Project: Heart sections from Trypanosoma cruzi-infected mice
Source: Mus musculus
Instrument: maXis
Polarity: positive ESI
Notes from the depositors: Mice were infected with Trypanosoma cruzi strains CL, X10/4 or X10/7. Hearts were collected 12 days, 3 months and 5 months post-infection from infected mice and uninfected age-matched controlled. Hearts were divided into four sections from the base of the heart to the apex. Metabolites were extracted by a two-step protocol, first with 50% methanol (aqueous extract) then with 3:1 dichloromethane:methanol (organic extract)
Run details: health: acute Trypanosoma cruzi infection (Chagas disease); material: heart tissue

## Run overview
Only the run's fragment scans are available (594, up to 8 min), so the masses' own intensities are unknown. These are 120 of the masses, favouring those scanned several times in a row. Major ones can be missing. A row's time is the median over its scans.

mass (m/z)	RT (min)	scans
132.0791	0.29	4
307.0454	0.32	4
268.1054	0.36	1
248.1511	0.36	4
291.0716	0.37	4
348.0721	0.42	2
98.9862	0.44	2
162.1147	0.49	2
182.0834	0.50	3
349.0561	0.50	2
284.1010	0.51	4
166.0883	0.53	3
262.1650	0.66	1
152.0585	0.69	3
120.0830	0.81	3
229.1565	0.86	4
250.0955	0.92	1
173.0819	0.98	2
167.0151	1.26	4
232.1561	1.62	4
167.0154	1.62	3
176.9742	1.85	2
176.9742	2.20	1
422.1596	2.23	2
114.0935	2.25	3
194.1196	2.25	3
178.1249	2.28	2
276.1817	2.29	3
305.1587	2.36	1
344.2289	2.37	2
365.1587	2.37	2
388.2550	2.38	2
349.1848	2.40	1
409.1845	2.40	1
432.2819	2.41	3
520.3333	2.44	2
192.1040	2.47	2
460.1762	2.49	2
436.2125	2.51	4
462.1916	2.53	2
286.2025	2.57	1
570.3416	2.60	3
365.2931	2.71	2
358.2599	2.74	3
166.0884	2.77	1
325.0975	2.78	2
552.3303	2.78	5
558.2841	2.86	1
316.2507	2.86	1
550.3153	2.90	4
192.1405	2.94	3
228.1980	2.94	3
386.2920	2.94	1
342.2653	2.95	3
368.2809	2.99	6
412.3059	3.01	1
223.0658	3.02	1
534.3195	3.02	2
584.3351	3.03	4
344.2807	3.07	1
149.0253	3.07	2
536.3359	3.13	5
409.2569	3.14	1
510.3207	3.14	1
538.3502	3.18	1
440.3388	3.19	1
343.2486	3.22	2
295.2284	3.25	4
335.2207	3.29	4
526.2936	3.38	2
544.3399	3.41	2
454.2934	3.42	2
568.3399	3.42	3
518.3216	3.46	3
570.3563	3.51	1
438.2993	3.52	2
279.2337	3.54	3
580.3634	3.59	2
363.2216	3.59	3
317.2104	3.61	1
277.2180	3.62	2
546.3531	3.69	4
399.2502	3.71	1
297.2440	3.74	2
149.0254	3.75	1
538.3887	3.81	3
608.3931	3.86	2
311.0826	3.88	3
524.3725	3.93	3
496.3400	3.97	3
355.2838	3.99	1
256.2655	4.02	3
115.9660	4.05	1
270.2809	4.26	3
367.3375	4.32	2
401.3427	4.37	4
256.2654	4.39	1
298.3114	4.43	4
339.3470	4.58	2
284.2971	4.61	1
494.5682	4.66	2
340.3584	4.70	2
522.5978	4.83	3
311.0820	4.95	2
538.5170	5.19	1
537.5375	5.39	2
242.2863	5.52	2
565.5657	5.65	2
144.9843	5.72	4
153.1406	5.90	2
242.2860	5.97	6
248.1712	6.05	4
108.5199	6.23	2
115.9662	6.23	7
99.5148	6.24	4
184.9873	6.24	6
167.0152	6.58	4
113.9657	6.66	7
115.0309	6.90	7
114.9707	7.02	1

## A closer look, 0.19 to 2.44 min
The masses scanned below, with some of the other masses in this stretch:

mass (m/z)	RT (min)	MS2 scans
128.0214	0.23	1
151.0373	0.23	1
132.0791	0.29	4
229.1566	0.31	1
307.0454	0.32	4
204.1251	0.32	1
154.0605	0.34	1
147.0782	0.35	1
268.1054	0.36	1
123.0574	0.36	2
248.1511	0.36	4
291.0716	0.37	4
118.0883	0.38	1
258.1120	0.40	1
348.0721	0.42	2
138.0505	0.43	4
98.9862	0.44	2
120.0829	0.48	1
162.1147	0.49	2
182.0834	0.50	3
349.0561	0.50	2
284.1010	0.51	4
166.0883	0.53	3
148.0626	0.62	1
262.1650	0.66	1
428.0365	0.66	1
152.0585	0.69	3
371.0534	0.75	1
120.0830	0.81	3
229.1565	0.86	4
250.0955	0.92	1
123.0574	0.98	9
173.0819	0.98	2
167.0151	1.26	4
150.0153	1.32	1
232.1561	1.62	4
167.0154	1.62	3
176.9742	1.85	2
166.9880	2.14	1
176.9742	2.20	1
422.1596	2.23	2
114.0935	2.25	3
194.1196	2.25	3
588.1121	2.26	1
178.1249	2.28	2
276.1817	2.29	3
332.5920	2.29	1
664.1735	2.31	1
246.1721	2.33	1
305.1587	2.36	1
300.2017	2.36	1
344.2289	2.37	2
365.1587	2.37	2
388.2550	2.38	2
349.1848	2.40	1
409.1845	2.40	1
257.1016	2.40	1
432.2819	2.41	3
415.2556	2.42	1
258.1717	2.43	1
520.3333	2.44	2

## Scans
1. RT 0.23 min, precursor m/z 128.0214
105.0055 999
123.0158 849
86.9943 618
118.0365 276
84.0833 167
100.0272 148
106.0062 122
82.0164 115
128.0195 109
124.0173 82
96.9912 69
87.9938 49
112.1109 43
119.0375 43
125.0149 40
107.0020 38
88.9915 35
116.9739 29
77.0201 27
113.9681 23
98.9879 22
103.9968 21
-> Precursor loses CO to 100.0272, CH2O2 to 82.0164. No formula scored well. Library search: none.

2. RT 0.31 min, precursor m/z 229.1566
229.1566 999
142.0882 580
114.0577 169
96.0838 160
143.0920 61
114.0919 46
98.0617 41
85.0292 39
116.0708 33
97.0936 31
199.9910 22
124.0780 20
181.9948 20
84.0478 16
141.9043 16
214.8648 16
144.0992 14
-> By mass alone: 116.0708 C5H10NO2+, 98.0617 C5H8NO+, 85.0292 C4H5O2+. No formula scored well. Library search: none.

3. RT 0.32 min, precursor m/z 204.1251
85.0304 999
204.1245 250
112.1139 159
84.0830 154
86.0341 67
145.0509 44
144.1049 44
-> Best ion formula, uncertain: C9H18NO4+. A better scan would help confirm this. Some main peaks are unassigned, so the spectrum may be mixed.

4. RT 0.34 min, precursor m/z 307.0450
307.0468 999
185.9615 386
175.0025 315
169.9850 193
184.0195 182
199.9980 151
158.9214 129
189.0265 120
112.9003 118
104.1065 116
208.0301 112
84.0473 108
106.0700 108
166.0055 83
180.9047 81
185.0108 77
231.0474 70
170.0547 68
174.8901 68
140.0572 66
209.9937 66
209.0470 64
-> Precursor loses C5H8O4 to 175.0025. By mass alone: 170.0547 C6H8N3O3+, 104.1065 C5H14NO+. No formula scored well. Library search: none.

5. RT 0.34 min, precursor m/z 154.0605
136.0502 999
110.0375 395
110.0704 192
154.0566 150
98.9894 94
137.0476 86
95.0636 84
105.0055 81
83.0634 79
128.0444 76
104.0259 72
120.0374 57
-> C6H8N3O2+; most likely C6H7N3O2 as [M+H]+. No structure assigned. A better scan would help confirm this.
Assigned peaks: 136.0502 C6H6N3O+ (H2O lost); 128.0444 C4H6N3O2+ (C2H2 lost); 110.0704 C5H8N3+ (CO2 lost)

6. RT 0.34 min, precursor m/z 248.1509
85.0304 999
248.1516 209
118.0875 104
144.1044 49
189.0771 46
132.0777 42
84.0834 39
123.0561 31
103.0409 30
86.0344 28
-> Best ion formula, uncertain: C11H22NO5+. A better scan would help confirm this. Some main peaks are unassigned, so the spectrum may be mixed.

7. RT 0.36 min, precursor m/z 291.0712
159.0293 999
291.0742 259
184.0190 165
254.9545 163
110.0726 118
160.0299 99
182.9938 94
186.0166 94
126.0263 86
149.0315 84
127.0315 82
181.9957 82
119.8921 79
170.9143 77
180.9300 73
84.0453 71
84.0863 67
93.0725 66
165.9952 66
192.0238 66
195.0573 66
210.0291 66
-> Tentatively Inosine, O=c1nc[nH]c2c1ncn2C1OC(CO)C(O)C1O (C10H12N4O5, [M+Na]+). A better scan would help confirm this.
Candidates for C10H12N4O5 [M+Na]+, with the chance of each: 0.69 Inosine, O=c1nc[nH]c2c1ncn2C1OC(CO)C(O)C1O; 0.04 Allopurinol riboside, OCC1OC(n2ncc3c(O)ncnc32)C(O)C1O; 0.27 not listed
Assigned peaks: 84.0453 C4H6NO+

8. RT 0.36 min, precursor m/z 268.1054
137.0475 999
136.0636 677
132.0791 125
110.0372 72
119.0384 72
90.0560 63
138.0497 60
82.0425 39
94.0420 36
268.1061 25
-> [M+H]+ of C10H13N5O4, probably Adenosine, Nc1ncnc2c1ncn2C1OC(CO)C(O)C1O. Likely class: Purine nucleosides.
Candidates for C10H13N5O4 [M+H]+, with the chance of each: 0.81 Adenosine, Nc1ncnc2c1ncn2C1OC(CO)C(O)C1O; 0.19 not listed
Assigned peaks: 268.1061 C10H14N5O4+ precursor; 90.0560 C3H8NO2+

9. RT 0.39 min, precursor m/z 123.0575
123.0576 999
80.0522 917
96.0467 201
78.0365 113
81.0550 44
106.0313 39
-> Best ion formula, uncertain: C4H12O2P+. Possibly formed in the source. Some main peaks are unassigned, so the spectrum may be mixed.

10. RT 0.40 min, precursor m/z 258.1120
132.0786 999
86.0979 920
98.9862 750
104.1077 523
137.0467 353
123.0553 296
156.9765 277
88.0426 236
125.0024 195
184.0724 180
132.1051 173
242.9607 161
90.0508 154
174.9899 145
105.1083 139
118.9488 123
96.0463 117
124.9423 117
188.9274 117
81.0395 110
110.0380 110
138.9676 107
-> Best ion formula, uncertain: C8H21NO6P+.
Assigned peaks: 184.0724 C5H15NO4P+ (C3H6O2 lost); 104.1077 C5H14NO+; 86.0979 C5H12N+

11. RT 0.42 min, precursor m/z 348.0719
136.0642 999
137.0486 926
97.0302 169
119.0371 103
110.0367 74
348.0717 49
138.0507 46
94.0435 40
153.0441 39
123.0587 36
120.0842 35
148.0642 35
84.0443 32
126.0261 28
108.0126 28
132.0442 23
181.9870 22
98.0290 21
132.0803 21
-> [M+H]+ of C10H14N5O7P, probably adenosine 5'-monophosphate, Nc1ncnc2c1ncn2C1OC(COP(=O)(O)O)C(O)C1O. Likely class: Purine nucleotides.
Candidates for C10H14N5O7P [M+H]+, with the chance of each: 0.70 adenosine 5'-monophosphate, Nc1ncnc2c1ncn2C1OC(COP(=O)(O)O)C(O)C1O; 0.04 2'-Adenylic acid, Nc1ncnc2c1ncn2C1OC(CO)C(O)C1OP(=O)(O)O; 0.03 3'-AMP, Nc1ncnc2c1ncn2C1OC(CO)C(OP(=O)(O)O)C1O; 0.23 not listed

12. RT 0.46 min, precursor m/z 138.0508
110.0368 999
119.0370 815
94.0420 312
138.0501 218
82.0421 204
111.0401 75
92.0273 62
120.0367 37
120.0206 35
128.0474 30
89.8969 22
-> Best ion formula, uncertain: C2H8N3O4+. Possibly formed in the source.

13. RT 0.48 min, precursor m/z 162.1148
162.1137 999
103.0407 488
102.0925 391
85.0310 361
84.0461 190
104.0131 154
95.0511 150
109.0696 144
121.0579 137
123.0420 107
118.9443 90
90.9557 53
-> Precursor loses C3H9N to 103.0407, C2H4O2 to 102.0925. No formula scored well. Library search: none.

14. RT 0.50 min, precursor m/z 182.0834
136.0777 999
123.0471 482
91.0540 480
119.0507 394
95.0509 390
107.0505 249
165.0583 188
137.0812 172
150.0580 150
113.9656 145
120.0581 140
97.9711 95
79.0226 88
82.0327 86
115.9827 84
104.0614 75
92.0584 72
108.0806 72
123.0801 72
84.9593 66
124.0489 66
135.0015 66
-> Precursor loses CH4O to 150.0580, CH2O2 to 136.0777, C2H5NO2 to 107.0505. No formula scored well. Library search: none.

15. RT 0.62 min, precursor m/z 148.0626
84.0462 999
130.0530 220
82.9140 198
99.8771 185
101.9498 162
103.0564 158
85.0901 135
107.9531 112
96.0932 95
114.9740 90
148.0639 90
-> Precursor loses H2O to 130.0530, CH2O2 + H2O to 84.0462. No formula scored well. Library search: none.

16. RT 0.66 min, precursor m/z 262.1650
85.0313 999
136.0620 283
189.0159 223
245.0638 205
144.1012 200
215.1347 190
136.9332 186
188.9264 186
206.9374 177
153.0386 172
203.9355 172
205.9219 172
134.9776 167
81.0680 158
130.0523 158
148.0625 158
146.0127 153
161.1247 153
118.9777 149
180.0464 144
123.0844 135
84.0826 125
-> Best ion formula, uncertain: C12H24NO5+. A better scan would help confirm this. Some main peaks are unassigned, so the spectrum may be mixed.

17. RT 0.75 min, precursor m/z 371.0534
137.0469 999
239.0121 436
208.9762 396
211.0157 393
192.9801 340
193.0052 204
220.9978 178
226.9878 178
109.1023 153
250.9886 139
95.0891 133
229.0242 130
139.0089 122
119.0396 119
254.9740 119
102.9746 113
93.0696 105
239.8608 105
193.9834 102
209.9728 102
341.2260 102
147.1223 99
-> Precursor loses C5H8O4 to 239.0121. By mass alone: 109.1023 C8H13+. Candidate ion formulas, none certain: C14H15N2O8S+, score 0.25. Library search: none.

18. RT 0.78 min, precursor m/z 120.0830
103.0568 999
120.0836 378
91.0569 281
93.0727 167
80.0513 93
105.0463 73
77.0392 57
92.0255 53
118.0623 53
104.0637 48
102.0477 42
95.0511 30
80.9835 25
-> Best ion formula, uncertain: C5H14NS+. The call may need more than this one scan.
Assigned peaks: 120.0836 C5H14NS+ precursor; 103.0568 C5H11S+ (NH3 lost); 91.0569 C4H11S+ (CH3N lost)

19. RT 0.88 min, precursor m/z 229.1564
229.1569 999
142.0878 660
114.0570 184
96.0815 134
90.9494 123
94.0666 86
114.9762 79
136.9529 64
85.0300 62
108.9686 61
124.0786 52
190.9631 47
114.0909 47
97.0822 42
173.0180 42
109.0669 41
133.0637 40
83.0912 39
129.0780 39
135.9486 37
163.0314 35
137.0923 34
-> Tentatively Tmap, CC(C(=O)N1CCCC1C(=O)[O-])[N+](C)(C)C (C11H21N2O3, [M]+). A better scan would help confirm this.
Candidates for C11H20N2O3 [M]+, with the chance of each: 0.63 Tmap, CC(C(=O)N1CCCC1C(=O)[O-])[N+](C)(C)C; 0.37 not listed
Assigned peaks: 229.1569 C11H21N2O3+ precursor; 142.0878 C7H12NO2+ (C4H9NO lost); 137.0923 C4H13N2O3+ (C7H8 lost); 133.0637 C9H9O+; 114.0909 C6H12NO+; 96.0815 C6H10N+; 94.0666 C6H8N+; 85.0300 C4H5O2+

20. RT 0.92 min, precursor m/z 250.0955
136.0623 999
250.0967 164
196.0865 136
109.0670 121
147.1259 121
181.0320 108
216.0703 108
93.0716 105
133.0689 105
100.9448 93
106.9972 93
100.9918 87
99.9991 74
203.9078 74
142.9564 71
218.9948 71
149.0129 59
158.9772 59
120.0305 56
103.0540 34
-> C10H12N5O3+; most likely C10H11N5O3 as [M+H]+. No structure assigned. A better scan would help confirm this.
Assigned peaks: 250.0967 C10H12N5O3+ precursor; 136.0623 C5H6N5+; 93.0716 C7H9+

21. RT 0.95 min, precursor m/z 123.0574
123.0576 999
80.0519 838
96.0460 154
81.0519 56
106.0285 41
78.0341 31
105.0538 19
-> Precursor loses HCN to 96.0460, HNCO to 80.0519. By mass alone: 96.0460 C5H6NO+. No formula scored well. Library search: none.

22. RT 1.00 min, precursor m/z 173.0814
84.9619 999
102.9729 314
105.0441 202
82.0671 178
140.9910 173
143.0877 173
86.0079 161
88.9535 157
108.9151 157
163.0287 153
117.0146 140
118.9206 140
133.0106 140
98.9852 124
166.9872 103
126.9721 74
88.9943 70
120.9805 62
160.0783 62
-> Reads as inorganic or metal-containing ion. A better scan would help confirm this.

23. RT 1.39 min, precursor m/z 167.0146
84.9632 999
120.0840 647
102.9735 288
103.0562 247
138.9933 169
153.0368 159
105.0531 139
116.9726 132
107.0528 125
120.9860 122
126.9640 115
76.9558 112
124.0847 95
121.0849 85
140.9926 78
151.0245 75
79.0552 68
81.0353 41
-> Reads as inorganic or metal-containing ion. A better scan would help confirm this.

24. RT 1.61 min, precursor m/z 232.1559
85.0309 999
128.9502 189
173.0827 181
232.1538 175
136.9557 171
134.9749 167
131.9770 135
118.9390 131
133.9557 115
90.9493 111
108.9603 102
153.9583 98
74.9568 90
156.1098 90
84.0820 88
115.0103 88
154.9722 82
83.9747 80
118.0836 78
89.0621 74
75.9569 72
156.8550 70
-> The ion is C11H22NO4+. A better scan would help confirm this. Some main peaks are unassigned, so the spectrum may be mixed.

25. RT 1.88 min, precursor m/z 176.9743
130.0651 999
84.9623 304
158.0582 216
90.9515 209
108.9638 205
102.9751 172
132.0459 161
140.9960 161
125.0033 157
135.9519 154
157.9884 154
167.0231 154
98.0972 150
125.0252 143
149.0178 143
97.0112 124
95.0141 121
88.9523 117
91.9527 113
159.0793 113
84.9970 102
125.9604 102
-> Precursor loses C2H2O3 to 102.9751. No formula scored well. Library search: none.

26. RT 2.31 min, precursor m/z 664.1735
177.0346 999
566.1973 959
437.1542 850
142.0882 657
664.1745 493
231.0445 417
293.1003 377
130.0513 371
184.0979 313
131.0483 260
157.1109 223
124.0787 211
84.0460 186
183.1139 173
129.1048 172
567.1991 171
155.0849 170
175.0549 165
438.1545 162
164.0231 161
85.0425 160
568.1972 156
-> Precursor loses H3PO4 to 566.1973. By mass alone: 84.0460 C4H6NO+. No formula scored well. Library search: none.

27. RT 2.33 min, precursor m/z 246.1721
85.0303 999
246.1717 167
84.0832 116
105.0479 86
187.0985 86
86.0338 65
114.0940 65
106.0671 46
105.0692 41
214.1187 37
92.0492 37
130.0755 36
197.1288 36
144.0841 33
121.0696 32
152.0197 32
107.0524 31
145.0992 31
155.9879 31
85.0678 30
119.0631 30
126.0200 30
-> Best ion formula, uncertain: C12H24NO4+. Some main peaks are unassigned, so the spectrum may be mixed.

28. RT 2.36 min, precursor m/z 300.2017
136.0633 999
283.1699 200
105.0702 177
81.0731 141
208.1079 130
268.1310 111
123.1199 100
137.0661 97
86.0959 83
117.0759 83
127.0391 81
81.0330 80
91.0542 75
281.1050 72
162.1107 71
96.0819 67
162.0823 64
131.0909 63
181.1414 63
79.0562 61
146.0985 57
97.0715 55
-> By mass alone: 96.0819 C6H10N+, 86.0959 C5H12N+. No formula scored well. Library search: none.

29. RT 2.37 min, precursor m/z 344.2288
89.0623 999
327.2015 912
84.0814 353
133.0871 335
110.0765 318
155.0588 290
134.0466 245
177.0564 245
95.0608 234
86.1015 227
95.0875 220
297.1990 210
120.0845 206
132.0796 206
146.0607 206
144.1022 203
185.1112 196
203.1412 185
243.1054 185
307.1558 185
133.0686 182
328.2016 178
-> Best ion formula, uncertain: C14H34NO8+. A better scan would help confirm this. Some main peaks are unassigned, so the spectrum may be mixed.

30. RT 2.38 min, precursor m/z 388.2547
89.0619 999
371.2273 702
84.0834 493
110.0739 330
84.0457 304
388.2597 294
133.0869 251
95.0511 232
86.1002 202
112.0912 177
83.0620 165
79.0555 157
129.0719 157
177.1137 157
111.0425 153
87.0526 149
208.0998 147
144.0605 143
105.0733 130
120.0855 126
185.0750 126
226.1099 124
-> The ion is C16H38NO9+. A better scan would help confirm this. Some main peaks are unassigned, so the spectrum may be mixed.

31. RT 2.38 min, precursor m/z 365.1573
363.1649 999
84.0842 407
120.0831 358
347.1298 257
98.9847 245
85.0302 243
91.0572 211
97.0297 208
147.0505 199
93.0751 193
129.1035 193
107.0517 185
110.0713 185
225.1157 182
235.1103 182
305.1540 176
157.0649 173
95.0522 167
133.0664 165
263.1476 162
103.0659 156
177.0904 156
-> By mass alone: 129.1035 C6H13N2O+, 97.0297 C5H5O2+. No formula scored well. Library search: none.

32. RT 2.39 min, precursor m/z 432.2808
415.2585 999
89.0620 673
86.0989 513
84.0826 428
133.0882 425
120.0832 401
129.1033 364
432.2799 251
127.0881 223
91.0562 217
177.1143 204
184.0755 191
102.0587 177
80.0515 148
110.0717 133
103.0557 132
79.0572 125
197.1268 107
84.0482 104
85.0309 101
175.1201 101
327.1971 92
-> By mass alone: 127.0881 C6H11N2O+. No formula scored well. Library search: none.

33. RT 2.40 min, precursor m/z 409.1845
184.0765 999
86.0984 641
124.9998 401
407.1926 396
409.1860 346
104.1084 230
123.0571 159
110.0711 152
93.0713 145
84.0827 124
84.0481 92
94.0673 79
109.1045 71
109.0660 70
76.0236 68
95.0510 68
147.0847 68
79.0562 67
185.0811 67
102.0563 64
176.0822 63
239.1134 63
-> By mass alone: 104.1084 C5H14NO+, 102.0563 C4H8NO2+, 93.0713 C7H9+. No formula scored well. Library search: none.

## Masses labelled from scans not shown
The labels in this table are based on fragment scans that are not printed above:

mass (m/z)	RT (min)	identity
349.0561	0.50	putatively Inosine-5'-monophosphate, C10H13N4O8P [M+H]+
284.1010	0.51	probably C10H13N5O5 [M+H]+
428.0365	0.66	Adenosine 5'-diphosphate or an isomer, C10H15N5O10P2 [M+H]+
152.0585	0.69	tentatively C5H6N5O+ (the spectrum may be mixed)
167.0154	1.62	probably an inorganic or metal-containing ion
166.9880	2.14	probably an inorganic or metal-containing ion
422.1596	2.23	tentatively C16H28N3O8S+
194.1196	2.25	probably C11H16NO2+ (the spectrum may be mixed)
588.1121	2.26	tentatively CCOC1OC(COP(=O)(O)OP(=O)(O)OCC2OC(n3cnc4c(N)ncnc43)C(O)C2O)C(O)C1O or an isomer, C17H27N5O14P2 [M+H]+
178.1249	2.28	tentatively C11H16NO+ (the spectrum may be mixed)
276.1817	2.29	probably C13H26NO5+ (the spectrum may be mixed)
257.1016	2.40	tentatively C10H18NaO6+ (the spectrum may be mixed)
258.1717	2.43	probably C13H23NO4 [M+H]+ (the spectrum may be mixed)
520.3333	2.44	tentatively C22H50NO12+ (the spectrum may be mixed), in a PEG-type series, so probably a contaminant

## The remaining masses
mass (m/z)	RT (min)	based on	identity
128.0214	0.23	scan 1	unknown
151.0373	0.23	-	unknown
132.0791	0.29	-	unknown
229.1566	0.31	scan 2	unknown
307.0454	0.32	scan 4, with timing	probably [M+K]+ of the molecule that gives 291.0716 (tentatively Inosine)
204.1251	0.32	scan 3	tentatively C9H18NO4+ (the spectrum may be mixed)
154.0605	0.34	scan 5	probably C6H7N3O2 [M+H]+
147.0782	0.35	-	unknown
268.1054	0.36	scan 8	likely Adenosine, C10H13N5O4 [M+H]+
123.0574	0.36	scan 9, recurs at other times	tentatively C4H12O2P+ (the spectrum may be mixed) (perhaps background, or a peak's tail)
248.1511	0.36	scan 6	tentatively C11H22NO5+ (the spectrum may be mixed)
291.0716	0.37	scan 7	tentatively Inosine, C10H12N4O5 [M+Na]+
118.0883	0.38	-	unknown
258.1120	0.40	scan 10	tentatively C8H21NO6P+
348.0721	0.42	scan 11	likely adenosine 5'-monophosphate, C10H14N5O7P [M+H]+
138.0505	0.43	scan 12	tentatively C2H8N3O4+
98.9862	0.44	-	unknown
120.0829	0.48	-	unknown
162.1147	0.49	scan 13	unknown
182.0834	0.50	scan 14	unknown
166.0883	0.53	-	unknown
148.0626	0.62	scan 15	unknown
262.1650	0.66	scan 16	tentatively C12H24NO5+ (the spectrum may be mixed)
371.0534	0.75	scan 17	unknown
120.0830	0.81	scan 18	tentatively C5H14NS+
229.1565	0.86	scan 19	tentatively Tmap, C11H21N2O3 [M]+
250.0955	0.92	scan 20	probably C10H11N5O3 [M+H]+
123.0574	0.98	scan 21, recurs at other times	unknown (perhaps background, or a peak's tail)
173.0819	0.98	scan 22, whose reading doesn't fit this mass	unknown
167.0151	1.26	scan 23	probably an inorganic or metal-containing ion
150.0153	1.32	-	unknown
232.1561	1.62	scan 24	probably C11H22NO4+ (the spectrum may be mixed)
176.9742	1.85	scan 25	unknown
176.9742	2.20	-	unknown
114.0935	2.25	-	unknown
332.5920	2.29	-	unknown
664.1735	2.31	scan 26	unknown
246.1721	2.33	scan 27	tentatively C12H24NO4+ (the spectrum may be mixed)
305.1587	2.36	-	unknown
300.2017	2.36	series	likely a PEG-type polymer or detergent, one of a series 44.026 Da apart in neutral mass
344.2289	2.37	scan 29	tentatively C14H34NO8+ (the spectrum may be mixed), in a PEG-type series, so probably a contaminant
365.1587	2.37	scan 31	unknown
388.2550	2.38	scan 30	probably C16H38NO9+ (the spectrum may be mixed), in a PEG-type series, so probably a contaminant
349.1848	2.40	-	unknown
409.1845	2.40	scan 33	unknown
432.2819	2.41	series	likely a PEG-type polymer or detergent, one of a series 44.026 Da apart in neutral mass
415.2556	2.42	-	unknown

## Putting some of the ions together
- At 0.37 min, 2 masses probably come from one molecule, tentatively Inosine (C10H12N4O5): 291.0716 [M+Na]+ and 307.0454 [M+K]+.